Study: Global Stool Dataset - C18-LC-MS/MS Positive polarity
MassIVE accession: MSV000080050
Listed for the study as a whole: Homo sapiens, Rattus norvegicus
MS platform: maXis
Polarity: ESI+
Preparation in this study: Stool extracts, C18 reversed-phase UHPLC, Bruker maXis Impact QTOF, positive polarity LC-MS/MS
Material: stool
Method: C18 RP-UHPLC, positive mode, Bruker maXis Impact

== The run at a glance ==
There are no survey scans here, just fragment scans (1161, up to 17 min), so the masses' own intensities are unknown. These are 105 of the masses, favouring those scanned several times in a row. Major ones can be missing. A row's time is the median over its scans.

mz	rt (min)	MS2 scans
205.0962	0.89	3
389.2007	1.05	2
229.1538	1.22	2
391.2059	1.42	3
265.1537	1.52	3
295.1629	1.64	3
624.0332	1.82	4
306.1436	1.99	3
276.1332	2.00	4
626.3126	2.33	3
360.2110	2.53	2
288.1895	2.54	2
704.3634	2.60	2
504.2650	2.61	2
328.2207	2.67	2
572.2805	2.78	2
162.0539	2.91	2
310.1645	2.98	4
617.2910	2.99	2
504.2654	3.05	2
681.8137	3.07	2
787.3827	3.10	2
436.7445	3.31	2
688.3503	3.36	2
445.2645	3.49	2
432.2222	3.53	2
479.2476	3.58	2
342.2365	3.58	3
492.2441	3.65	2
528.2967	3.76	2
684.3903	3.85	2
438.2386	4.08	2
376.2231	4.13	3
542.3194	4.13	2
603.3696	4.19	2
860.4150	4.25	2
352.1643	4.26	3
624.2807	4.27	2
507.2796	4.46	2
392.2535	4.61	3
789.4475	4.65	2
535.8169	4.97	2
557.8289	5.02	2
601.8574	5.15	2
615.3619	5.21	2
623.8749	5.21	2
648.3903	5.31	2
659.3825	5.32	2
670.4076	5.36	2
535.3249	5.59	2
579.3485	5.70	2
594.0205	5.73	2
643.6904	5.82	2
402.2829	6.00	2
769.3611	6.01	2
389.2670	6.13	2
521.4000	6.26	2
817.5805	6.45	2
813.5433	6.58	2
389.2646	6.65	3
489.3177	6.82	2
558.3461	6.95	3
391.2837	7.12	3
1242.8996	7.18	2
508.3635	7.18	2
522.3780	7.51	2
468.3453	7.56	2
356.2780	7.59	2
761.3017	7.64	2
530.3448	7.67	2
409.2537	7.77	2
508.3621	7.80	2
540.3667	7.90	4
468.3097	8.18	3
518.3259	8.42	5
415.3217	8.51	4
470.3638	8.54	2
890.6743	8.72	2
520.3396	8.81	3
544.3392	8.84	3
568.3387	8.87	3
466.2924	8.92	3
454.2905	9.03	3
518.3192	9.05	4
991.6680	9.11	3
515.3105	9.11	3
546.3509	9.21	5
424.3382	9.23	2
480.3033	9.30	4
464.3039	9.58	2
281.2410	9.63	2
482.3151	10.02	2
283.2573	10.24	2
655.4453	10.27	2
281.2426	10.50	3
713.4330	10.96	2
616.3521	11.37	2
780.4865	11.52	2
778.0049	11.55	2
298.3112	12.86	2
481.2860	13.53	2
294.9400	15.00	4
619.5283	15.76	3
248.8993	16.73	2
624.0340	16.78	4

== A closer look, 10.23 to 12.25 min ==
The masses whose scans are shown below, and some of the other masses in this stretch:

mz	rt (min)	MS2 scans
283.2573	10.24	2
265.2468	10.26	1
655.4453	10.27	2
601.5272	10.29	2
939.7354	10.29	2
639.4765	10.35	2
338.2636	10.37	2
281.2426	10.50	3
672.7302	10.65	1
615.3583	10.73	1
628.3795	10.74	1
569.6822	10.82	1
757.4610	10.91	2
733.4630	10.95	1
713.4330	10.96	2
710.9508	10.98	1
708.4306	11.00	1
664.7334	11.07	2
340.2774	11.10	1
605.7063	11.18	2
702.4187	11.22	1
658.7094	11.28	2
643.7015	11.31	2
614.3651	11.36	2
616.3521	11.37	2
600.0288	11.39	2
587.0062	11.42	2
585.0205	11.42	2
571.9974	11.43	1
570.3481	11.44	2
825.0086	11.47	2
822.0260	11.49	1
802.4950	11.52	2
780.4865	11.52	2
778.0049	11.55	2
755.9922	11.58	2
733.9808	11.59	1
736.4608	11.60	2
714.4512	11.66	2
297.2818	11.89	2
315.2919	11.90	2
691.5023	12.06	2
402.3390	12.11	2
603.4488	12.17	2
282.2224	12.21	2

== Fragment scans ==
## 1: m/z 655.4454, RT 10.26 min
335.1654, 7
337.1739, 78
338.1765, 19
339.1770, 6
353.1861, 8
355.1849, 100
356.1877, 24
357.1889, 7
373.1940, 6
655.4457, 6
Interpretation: Tentative formulas, best first: C35H64N2O7P+, score 0.26. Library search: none.

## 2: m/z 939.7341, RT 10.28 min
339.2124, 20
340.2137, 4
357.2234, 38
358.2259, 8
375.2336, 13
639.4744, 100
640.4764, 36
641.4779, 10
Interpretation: Ion formula probably C60H100NaO6+. This ion alone may not settle the call.
Peaks: 375.2336: C26H31O2+; 639.4744: C42H64NaO3+

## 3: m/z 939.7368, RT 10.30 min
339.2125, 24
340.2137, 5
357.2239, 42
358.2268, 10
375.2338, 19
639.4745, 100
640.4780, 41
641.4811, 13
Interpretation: Ion formula probably C60H100NaO6+. This ion alone may not settle the call.
Peaks: 375.2338: C26H31O2+; 639.4745: C42H64NaO3+

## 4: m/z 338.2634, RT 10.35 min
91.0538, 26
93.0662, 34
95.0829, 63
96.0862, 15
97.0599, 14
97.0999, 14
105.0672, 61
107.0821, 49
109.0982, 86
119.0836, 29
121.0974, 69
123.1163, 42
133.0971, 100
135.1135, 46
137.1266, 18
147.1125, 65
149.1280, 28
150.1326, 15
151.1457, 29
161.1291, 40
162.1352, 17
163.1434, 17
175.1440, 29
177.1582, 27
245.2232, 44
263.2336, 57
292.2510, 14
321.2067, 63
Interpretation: Fragments with one fitting formula: 97.0999 C7H13+. Formula: undetermined. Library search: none.

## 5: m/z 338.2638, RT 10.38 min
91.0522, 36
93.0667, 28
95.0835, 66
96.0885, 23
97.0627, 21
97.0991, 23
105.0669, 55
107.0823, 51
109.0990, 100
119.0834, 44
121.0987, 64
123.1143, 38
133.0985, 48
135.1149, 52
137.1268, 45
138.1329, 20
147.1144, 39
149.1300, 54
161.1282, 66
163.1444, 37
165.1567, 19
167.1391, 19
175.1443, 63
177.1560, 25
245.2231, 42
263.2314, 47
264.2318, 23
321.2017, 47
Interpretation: Neutral losses: C2H5NO2 to 263.2314. Fragments with one fitting formula: 97.0991 C7H13+. Tentative formulas, best first: C15H36N3O5+, score 0.11. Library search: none.

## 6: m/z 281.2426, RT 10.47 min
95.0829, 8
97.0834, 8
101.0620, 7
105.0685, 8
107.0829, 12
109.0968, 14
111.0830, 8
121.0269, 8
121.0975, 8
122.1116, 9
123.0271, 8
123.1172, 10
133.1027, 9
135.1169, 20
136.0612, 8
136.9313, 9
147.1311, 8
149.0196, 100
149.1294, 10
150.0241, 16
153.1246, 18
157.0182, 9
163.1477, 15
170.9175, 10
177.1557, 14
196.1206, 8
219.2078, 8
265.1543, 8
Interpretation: Formula: undetermined. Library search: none.

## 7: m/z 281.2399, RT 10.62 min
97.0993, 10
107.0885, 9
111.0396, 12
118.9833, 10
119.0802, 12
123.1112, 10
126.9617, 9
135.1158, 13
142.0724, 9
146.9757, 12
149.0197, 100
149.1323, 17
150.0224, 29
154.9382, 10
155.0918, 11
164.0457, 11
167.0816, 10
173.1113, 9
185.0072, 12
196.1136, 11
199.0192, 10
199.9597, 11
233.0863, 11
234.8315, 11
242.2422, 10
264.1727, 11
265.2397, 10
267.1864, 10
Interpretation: Formula: undetermined. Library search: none.

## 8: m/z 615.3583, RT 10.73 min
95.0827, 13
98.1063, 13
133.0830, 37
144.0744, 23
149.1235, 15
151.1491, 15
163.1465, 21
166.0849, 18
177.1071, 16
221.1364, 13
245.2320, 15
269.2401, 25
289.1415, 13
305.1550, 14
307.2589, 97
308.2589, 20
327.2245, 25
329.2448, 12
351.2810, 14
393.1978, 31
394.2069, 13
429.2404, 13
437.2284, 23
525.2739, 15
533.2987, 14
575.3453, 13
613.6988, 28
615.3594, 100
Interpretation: Fragments with one fitting formula: 151.1491 C11H19+, 144.0744 C5H10N3O2+. Formula: undetermined. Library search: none.

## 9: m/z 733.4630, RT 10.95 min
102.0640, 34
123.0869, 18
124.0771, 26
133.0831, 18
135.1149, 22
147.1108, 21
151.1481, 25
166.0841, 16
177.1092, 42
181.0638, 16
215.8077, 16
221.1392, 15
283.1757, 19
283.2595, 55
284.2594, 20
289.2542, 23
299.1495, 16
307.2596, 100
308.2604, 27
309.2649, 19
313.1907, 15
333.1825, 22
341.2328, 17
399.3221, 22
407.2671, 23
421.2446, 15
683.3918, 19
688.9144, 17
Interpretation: Fragments with one fitting formula: 151.1481 C11H19+, 147.1108 C6H15N2O2+, 102.0640 C3H8N3O+. Tentative formulas, best first: C36H61N8O8+, score 0.12. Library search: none.

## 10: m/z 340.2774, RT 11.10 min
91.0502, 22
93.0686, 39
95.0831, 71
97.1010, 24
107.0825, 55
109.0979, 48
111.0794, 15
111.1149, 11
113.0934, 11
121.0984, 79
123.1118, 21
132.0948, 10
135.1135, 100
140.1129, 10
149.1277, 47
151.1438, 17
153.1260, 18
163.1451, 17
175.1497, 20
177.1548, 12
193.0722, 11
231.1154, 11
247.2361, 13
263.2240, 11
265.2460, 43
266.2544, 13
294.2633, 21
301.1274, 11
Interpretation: Neutral losses: C2H5NO2 to 265.2460. Fragments with one fitting formula: 111.1149 C8H15+, 97.1010 C7H13+. Formula: undetermined. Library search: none.

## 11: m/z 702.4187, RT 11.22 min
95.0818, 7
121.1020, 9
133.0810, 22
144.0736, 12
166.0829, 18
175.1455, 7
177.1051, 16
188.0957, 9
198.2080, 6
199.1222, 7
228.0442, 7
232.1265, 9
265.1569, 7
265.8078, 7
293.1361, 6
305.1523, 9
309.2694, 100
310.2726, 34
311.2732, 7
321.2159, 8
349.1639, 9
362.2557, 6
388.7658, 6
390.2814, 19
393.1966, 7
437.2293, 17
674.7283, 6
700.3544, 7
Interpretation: Fragments with one fitting formula: 121.1020 C9H13+. Formula: undetermined. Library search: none.

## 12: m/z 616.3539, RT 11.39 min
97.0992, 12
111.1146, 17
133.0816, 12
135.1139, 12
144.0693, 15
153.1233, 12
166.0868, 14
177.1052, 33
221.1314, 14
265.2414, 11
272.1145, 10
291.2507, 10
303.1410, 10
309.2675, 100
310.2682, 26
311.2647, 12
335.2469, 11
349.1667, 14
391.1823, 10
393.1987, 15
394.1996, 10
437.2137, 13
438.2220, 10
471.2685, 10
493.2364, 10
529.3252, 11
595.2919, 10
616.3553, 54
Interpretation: Fragments with one fitting formula: 111.1146 C8H15+, 97.0992 C7H13+. Formula: undetermined. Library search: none.

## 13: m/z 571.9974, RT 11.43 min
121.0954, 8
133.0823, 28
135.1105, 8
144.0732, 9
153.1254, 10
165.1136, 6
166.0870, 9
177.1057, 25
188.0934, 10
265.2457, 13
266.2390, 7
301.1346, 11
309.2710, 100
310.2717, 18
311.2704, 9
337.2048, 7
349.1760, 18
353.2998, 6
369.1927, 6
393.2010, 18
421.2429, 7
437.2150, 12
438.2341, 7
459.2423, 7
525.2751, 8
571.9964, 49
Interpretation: Fragments with one fitting formula: 135.1105 C5H15N2O2+, 121.0954 C4H13N2O2+. Formula: undetermined. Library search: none.

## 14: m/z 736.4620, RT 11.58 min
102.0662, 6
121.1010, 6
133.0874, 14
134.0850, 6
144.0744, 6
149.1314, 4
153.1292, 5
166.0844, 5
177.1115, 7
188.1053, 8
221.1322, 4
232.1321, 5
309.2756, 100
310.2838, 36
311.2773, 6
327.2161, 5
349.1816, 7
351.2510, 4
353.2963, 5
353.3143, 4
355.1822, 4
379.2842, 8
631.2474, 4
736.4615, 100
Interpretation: Fragments with one fitting formula: 144.0744 C5H10N3O2+, 121.1010 C9H13+. Formula: undetermined. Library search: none.

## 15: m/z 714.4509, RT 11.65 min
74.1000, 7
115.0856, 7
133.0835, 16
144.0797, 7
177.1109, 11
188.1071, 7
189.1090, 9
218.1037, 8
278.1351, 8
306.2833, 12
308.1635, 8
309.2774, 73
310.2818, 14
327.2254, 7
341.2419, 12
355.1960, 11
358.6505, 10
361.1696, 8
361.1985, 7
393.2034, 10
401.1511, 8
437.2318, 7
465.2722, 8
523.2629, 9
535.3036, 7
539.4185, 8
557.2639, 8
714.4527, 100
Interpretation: Fragments with one fitting formula: 115.0856 C5H11N2O+. Formula: undetermined. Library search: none.

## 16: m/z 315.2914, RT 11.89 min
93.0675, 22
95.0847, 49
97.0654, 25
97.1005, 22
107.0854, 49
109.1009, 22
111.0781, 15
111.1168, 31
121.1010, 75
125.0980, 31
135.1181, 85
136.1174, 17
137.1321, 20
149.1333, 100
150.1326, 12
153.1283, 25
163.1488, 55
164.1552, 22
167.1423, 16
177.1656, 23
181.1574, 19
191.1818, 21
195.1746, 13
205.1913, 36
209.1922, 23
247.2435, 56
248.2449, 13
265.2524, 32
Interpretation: C19H39O3+; most likely C19H38O3 as [M+H]+. No structure assigned.
Peaks: 95.0847: C7H11+; 97.0654: C6H9O+; 97.1005: C7H13+; 107.0854: C8H11+; 109.1009: C8H13+; 111.1168: C8H15+; 121.1010: C9H13+; 135.1181: C10H15+; 137.1321: C10H17+; 149.1333: C11H17+; 153.1283: C10H17O+; 163.1488: C12H19+; 167.1423: C11H19O+; 247.2435: C18H31+; 265.2524: C18H33O+

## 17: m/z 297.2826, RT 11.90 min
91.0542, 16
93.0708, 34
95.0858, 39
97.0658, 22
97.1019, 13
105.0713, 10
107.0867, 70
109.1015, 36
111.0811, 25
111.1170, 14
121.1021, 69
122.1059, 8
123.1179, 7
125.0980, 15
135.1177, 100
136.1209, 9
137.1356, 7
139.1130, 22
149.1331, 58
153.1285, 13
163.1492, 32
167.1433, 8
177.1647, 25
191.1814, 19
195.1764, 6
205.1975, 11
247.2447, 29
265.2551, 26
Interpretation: Appears at about the same time as scan 16, and together they fit one molecule, C19H38O3, as [M+H]+ there and [M+H-H2O]+ here. Without that clue: Neutral losses: CH4O to 265.2551. Fragments with one fitting formula: 153.1285 C10H17O+, 139.1130 C9H15O+, 123.1179 C9H15+, 97.1019 C7H13+, 95.0858 C7H11+, 93.0708 C7H9+, 91.0542 C7H7+. Formula: undetermined. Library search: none.

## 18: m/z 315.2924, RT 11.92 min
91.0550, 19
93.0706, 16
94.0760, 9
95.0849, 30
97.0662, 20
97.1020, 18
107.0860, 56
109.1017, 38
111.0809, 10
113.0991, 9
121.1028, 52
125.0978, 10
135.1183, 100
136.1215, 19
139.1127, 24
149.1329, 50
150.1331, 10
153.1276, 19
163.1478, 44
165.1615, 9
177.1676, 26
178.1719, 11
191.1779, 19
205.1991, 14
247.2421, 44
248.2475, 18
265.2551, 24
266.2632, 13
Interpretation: Ion formula probably C19H39O3+. This ion alone may not settle the call.
Peaks: 91.0550: C7H7+; 93.0706: C7H9+; 95.0849: C7H11+; 97.1020: C7H13+; 107.0860: C8H11+; 109.1017: C8H13+; 111.0809: C7H11O+; 139.1127: C9H15O+; 149.1329: C11H17+; 153.1276: C10H17O+; 163.1478: C12H19+; 165.1615: C12H21+; 247.2421: C18H31+

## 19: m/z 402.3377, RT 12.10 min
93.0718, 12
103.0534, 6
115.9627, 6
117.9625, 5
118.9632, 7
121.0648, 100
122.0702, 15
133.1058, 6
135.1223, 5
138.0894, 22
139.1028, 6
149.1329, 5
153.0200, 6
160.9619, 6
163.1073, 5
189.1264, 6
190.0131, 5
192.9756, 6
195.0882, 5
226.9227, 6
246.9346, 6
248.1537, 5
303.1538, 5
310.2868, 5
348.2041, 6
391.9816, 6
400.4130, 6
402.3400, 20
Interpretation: C26H44NO2+; most likely C26H43NO2 as [M+H]+. No structure assigned.
Peaks: 103.0534: C8H7+; 121.0648: C8H9O+; 138.0894: C8H12NO+; 149.1329: C11H17+; 189.1264: C13H17O+

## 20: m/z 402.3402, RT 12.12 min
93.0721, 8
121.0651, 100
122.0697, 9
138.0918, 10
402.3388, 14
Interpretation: C26H44NO2+; most likely C26H43NO2 as [M+H]+. No structure assigned. This scan alone may not settle the call.
Peaks: 121.0651: C8H9O+; 138.0918: C8H12NO+; 402.3388: C26H44NO2+ precursor

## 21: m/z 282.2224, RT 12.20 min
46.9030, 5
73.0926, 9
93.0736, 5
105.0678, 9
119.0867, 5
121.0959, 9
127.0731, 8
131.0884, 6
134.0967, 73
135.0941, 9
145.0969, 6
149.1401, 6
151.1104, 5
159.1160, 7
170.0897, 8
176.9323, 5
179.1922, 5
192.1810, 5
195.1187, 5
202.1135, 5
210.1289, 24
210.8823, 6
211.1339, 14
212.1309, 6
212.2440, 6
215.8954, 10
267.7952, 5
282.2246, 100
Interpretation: Tentative formulas, best first: C20H28N+, score 0.59. If right, neutral C20H27N, [M+H]+. Assuming C20H28N+: assigned product ions: 210.1289 C15H16N+, 159.1160 C12H15+, 134.0967 C9H12N+, 119.0867 C9H11+, 105.0678 C8H9+. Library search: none.

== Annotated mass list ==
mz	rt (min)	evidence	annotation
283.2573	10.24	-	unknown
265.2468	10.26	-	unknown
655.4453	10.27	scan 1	unknown
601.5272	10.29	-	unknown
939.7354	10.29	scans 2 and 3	tentatively C60H100NaO6+
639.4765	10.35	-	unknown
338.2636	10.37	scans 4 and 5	unknown
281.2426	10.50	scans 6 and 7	unknown
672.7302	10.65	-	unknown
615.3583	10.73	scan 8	unknown
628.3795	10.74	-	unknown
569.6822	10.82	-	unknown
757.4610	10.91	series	probably a PEG-type polymer or detergent, one of a series 44.026 Da apart in neutral mass
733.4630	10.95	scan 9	unknown
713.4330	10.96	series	probably a PEG-type polymer or detergent, one of a series 44.026 Da apart in neutral mass
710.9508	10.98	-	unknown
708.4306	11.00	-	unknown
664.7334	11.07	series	probably a PEG-type polymer or detergent, one of a series 44.026 Da apart in neutral mass
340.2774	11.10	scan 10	unknown
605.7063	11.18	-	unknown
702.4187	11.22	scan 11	unknown
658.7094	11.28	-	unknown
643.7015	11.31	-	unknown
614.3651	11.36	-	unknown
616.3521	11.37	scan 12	unknown
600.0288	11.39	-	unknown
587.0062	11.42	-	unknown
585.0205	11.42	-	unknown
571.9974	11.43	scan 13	unknown
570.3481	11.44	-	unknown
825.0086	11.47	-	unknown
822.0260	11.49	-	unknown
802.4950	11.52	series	probably a PEG-type polymer or detergent, one of a series 44.026 Da apart in neutral mass
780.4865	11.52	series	probably a PEG-type polymer or detergent, one of a series 44.026 Da apart in neutral mass
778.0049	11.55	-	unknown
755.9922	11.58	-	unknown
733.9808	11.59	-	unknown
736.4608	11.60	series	probably a PEG-type polymer or detergent, one of a series 44.026 Da apart in neutral mass
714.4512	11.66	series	probably a PEG-type polymer or detergent, one of a series 44.026 Da apart in neutral mass
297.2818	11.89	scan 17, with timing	probably [M+H-H2O]+ of the molecule that gives 315.2919 (C19H38O3)
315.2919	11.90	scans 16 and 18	probably C19H38O3 [M+H]+
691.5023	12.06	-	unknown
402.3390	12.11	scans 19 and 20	probably C26H43NO2 [M+H]+
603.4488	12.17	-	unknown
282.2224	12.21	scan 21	unknown

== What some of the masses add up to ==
- At 11.90 min, 2 masses probably come from one molecule, C19H38O3: 315.2919 [M+H]+ and 297.2818 [M+H-H2O]+.